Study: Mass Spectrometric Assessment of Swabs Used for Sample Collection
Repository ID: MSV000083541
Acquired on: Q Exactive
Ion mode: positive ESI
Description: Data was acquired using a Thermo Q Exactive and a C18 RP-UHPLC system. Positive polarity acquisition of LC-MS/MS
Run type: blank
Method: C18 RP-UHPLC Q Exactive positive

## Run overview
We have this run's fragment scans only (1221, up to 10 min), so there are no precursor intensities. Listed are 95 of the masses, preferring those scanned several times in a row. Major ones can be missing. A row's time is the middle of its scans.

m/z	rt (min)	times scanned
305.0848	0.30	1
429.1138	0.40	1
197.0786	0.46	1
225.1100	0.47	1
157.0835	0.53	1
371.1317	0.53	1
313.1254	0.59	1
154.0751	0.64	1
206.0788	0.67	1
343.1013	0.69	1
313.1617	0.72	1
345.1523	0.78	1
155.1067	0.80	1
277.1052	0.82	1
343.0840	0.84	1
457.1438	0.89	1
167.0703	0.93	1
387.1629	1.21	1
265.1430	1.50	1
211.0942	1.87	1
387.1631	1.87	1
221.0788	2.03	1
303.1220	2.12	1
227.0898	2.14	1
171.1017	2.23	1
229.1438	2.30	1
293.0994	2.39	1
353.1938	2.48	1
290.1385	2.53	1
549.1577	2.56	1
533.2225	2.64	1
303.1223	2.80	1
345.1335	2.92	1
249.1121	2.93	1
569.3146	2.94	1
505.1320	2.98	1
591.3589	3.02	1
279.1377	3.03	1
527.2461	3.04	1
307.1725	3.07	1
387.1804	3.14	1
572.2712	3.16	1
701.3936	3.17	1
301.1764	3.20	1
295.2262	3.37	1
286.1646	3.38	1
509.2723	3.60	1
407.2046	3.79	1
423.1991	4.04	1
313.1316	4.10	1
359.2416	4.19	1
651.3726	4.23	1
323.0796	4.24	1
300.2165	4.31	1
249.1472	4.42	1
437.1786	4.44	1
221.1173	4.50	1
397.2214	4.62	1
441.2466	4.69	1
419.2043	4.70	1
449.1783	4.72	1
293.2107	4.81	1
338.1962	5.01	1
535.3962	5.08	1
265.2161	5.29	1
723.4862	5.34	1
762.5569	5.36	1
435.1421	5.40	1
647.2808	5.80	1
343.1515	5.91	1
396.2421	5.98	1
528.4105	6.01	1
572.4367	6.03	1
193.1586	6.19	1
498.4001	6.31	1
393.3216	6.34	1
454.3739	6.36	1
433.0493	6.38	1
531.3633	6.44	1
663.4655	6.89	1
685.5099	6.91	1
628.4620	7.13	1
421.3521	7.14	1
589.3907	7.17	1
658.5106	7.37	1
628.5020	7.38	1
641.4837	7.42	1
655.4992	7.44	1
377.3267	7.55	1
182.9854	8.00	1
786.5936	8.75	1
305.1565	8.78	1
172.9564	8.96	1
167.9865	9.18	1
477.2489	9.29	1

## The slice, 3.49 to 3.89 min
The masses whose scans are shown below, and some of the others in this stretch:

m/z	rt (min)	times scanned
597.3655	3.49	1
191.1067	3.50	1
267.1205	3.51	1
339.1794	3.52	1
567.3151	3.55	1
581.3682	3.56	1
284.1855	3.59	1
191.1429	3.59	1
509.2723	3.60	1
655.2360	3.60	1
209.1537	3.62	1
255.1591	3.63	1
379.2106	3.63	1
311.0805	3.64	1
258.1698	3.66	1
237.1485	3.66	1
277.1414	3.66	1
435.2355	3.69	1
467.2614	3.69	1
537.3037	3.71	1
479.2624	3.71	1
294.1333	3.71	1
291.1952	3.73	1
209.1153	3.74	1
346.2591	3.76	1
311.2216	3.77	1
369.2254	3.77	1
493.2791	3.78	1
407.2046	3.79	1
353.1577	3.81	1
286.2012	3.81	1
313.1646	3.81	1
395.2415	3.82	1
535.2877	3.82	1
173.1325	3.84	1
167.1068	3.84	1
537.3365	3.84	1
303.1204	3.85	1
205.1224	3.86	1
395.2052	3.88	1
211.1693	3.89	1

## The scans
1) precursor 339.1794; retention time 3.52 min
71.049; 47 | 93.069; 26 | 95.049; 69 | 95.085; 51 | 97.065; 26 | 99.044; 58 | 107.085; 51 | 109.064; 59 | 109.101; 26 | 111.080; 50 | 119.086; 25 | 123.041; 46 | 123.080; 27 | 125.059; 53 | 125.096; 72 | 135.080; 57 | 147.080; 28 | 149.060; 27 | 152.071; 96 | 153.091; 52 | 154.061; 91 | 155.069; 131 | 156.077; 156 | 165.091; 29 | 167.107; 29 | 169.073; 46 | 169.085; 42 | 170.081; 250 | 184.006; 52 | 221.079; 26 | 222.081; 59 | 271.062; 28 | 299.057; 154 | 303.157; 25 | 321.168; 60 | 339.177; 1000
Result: Precursor loses H2O to 321.168. Small ions: 156.077 C6H10N3O2+, 154.061 C6H8N3O2+, 152.071 C8H10NO2+, 107.085 C8H11+, 95.085 C7H11+.

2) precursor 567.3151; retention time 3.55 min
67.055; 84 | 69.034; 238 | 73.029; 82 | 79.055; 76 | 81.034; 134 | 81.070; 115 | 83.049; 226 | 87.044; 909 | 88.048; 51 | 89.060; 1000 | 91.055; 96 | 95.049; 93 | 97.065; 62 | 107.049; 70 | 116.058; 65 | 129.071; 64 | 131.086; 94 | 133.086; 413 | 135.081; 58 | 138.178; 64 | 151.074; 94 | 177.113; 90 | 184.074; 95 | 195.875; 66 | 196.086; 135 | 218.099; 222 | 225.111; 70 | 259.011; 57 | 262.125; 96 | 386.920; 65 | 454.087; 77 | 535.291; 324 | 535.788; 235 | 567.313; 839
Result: Precursor loses CH4O to 535.291. Small ions: 133.086 C6H13O3+, 89.060 C4H9O2+, 87.044 C4H7O2+, 83.049 C5H7O+, 69.034 C4H5O+. Commonly read as 133.086 (polyethylene glycol unit), 89.060 (polyethylene glycol unit), though other structures fit.

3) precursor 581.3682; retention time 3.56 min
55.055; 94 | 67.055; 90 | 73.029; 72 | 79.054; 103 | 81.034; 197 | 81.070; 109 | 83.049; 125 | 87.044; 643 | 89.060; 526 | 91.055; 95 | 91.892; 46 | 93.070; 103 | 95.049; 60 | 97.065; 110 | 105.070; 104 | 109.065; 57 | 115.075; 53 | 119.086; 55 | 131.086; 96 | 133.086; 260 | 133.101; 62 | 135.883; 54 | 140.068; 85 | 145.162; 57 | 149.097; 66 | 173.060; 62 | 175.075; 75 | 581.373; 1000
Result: Small ions: 97.065 C6H9O+, 89.060 C4H9O2+, 87.044 C4H7O2+, 83.049 C5H7O+, 81.034 C5H5O+. Commonly read as 89.060 (polyethylene glycol unit), though other structures fit. Ranked ion formulas (unconfirmed): C32H53O9+ 0.84.

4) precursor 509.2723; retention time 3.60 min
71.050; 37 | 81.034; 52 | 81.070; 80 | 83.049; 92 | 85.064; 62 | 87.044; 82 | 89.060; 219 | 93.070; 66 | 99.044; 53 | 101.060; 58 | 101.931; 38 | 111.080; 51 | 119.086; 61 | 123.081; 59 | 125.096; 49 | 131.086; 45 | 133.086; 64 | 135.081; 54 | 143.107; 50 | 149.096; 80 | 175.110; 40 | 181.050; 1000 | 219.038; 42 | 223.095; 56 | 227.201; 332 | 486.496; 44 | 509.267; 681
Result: Small ions: 149.096 C10H13O+, 89.060 C4H9O2+, 87.044 C4H7O2+, 83.049 C5H7O+, 81.070 C6H9+. Commonly read as 89.060 (polyethylene glycol unit), though other structures fit. Ranked ion formulas (unconfirmed): C25H42NaO9+ 0.24; C27H41O9+ 0.10.

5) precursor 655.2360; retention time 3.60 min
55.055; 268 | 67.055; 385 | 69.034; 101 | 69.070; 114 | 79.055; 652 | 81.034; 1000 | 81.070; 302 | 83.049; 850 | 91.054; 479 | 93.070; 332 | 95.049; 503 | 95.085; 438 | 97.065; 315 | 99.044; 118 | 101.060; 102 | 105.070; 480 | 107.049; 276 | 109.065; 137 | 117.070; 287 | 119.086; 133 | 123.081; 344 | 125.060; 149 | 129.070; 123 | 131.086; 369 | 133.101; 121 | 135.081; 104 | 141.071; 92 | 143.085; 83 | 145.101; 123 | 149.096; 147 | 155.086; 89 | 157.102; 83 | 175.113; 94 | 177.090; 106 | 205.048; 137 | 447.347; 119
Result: Likely formula C32H40O13 ([M+Na]+, ion C32H40NaO13+). A better scan would help confirm this.

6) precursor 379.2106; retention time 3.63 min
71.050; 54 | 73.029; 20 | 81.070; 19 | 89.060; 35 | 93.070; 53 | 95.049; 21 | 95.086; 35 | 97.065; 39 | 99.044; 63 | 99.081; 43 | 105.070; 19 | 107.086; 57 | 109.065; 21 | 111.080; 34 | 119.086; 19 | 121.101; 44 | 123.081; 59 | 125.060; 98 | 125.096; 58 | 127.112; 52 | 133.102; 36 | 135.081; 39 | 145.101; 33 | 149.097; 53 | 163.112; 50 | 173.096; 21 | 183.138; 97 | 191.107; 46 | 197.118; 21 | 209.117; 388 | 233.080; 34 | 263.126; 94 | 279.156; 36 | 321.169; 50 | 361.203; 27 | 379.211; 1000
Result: Small ions: 125.096 C8H13O+, 125.060 C7H9O2+, 123.081 C8H11O+, 107.086 C8H11+, 99.044 C5H7O2+. Ranked ion formulas (unconfirmed): C21H31O6+ 0.89.

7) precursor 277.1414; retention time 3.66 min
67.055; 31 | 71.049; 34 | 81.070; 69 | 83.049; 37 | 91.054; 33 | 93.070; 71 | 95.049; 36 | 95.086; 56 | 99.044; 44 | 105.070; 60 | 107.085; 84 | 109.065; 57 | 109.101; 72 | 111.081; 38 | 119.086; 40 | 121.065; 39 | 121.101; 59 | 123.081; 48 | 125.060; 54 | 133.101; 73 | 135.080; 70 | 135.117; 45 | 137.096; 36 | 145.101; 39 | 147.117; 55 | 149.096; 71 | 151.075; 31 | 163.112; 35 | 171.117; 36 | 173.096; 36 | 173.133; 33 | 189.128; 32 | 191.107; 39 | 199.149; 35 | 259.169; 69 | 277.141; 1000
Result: Composition C14H22NaO4+; not identified further. This ion alone may not settle the call.

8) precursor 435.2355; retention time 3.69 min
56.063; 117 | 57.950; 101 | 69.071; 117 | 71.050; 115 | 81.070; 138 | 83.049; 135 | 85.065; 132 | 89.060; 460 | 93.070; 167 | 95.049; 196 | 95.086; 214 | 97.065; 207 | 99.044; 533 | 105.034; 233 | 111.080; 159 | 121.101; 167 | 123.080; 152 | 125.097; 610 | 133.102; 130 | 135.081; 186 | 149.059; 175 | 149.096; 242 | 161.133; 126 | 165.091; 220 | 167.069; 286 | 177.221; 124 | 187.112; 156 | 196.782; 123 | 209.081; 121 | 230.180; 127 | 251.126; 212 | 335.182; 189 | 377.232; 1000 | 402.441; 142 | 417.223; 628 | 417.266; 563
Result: Small ions: 125.097 C8H13O+, 99.044 C5H7O2+, 97.065 C6H9O+, 95.086 C7H11+, 89.060 C4H9O2+. Commonly read as 89.060 (polyethylene glycol unit), though other structures fit.

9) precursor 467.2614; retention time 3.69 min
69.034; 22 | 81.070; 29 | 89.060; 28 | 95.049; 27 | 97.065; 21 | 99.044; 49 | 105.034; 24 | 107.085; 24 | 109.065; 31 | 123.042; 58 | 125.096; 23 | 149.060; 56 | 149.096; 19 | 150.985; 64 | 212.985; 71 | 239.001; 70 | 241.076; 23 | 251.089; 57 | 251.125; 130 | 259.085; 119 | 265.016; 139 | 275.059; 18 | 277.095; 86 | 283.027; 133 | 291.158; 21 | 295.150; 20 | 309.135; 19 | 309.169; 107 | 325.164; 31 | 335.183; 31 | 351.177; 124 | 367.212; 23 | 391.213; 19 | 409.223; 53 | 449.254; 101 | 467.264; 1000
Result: Likely formula C23H40O8 ([M+Na]+, ion C23H40NaO8+). A better scan would help confirm this.

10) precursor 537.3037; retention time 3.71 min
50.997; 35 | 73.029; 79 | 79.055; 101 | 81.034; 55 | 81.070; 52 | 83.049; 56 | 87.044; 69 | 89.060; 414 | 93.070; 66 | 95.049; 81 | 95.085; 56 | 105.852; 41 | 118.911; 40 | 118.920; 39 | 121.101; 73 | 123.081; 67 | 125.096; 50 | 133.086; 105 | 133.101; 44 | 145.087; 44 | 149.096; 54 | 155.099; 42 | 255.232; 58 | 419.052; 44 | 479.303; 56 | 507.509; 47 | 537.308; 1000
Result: Small ions: 133.086 C6H13O3+, 95.049 C6H7O+, 89.060 C4H9O2+, 79.055 C6H7+, 73.029 C3H5O2+. Commonly read as 133.086 (polyethylene glycol unit), 89.060 (polyethylene glycol unit), though other structures fit. Ranked ion formulas (unconfirmed): C29H45O9+ 0.21.

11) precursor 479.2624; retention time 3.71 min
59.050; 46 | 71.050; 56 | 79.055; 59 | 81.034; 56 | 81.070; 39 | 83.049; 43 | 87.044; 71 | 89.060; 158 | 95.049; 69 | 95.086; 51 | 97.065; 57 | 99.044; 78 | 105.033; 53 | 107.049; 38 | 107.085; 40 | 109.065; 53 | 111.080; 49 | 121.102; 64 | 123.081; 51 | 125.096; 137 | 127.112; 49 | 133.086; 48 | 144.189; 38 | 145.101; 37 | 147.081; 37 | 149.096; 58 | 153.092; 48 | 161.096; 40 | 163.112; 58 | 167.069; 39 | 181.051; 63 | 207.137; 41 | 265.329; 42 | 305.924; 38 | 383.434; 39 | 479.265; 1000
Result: Small ions: 121.102 C9H13+, 99.044 C5H7O2+, 89.060 C4H9O2+, 87.044 C4H7O2+, 79.055 C6H7+. Commonly read as 89.060 (polyethylene glycol unit), though other structures fit. Ranked ion formulas (unconfirmed): C26H39O8+ 0.34.

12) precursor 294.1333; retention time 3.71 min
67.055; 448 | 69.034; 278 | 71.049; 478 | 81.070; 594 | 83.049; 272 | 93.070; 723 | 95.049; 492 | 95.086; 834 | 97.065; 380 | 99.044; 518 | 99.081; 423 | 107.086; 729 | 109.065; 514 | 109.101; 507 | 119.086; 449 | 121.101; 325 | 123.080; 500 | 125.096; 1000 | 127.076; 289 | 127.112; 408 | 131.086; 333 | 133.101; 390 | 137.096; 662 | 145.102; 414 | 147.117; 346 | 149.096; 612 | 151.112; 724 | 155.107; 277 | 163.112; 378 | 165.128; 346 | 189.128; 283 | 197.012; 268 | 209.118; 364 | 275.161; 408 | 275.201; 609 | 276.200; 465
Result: Composition C15H20NO5+; not identified further.

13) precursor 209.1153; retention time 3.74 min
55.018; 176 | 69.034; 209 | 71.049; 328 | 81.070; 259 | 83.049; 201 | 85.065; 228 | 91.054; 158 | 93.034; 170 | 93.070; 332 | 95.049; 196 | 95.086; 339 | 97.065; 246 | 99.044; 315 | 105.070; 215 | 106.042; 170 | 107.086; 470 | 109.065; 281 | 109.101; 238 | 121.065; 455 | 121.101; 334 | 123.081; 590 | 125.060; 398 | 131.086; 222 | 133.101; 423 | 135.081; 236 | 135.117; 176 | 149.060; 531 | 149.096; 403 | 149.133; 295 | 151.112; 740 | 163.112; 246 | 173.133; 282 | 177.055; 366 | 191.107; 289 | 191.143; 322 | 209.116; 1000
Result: Ion formula probably C10H18NaO3+. This spectrum alone may not be enough to confirm it.

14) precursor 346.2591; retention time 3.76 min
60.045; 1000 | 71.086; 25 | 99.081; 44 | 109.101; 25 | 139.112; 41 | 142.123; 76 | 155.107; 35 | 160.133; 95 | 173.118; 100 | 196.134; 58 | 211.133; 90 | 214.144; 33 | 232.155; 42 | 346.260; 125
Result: Small ions: 173.118 C9H17O3+, 160.133 C8H18NO2+, 142.123 C8H16NO+, 60.045 C2H6NO+. Ranked ion formulas (unconfirmed): C18H36NO5+ 0.82.

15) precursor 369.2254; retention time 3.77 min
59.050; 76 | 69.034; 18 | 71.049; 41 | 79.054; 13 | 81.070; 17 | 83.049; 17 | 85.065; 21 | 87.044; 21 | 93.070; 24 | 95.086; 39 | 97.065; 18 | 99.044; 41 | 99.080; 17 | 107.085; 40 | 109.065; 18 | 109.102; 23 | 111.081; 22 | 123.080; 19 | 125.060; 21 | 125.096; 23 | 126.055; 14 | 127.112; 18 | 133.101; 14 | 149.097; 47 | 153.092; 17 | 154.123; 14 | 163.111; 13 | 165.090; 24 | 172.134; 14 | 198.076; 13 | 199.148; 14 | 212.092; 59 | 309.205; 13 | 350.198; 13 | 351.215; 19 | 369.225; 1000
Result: Precursor loses H2O to 351.215, C2H4O2 to 309.205. Small ions: 149.097 C10H13O+, 107.085 C8H11+, 99.044 C5H7O2+, 71.049 C4H7O+, 59.050 C3H7O+.

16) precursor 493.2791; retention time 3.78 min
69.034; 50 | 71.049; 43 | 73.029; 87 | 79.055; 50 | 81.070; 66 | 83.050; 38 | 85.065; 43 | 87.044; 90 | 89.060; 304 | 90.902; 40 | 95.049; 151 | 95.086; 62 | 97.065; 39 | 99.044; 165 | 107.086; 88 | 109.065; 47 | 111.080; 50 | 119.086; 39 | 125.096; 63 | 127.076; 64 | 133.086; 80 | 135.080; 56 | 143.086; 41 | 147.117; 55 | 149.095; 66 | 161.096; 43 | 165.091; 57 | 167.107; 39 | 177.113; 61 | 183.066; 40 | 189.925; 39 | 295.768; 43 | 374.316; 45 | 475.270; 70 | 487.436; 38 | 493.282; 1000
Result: Ion formula probably C27H41O8+.

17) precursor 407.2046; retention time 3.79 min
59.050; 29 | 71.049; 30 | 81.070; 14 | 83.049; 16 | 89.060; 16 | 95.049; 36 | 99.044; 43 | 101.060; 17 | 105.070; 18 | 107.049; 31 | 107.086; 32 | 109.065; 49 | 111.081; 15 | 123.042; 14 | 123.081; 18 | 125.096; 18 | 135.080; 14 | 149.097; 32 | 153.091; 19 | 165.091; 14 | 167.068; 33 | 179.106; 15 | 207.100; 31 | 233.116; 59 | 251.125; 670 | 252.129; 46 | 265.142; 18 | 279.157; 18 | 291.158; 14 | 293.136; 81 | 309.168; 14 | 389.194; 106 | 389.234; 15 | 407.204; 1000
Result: Precursor loses H2O to 389.194. Ion formula probably C20H32NaO7+.

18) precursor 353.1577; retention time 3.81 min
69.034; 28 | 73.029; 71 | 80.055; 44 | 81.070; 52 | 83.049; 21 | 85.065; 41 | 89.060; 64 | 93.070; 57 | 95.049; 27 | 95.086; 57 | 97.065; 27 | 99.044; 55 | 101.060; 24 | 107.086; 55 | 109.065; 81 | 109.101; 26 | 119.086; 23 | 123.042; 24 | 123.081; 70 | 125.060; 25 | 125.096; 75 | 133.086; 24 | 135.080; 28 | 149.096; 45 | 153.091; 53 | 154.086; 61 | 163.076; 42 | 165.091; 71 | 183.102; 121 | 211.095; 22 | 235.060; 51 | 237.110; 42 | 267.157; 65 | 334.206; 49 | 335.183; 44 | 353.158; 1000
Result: Precursor loses C3H2O3 to 267.157. Small ions: 154.086 C8H12NO2+, 123.081 C8H11O+, 95.086 C7H11+, 89.060 C4H9O2+, 73.029 C3H5O2+. Commonly read as 89.060 (polyethylene glycol unit), though other structures fit.

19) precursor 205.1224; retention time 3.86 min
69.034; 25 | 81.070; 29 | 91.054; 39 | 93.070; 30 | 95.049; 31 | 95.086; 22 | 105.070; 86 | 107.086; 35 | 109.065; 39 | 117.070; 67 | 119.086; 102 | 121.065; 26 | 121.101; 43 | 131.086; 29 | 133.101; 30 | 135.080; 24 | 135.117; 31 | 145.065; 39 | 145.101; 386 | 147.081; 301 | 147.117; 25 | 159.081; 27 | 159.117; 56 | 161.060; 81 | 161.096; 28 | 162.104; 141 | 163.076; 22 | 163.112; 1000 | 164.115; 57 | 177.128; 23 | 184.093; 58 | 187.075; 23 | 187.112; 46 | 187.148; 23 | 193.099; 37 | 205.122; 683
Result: Composition C13H17O2+; not identified further.

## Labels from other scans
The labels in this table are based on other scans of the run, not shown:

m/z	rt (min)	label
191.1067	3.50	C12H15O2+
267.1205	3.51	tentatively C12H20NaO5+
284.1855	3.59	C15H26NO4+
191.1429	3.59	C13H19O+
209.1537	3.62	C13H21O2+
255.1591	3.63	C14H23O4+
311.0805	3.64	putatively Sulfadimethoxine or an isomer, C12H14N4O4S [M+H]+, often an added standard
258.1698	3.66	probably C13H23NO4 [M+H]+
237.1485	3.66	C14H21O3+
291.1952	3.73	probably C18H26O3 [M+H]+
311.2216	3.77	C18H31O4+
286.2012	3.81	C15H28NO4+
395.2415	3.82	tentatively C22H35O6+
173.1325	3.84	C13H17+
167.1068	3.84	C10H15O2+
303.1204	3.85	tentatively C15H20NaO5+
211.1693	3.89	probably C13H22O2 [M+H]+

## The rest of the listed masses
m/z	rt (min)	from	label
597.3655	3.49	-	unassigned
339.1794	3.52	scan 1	unassigned
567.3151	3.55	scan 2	unassigned
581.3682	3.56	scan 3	unassigned
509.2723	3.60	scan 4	unassigned
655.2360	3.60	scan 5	probably C32H40O13 [M+Na]+
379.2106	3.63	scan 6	unassigned
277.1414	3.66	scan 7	probably C14H22NaO4+
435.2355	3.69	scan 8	unassigned
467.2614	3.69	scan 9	probably C23H40O8 [M+Na]+
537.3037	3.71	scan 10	unassigned
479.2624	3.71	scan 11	unassigned
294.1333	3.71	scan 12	C15H20NO5+
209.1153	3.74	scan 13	tentatively C10H18NaO3+
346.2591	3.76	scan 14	unassigned
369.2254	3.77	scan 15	unassigned
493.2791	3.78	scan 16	tentatively C27H41O8+
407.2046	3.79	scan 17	tentatively C20H32NaO7+
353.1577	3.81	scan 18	unassigned
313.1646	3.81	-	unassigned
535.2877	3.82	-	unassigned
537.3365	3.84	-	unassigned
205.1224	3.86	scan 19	C13H17O2+
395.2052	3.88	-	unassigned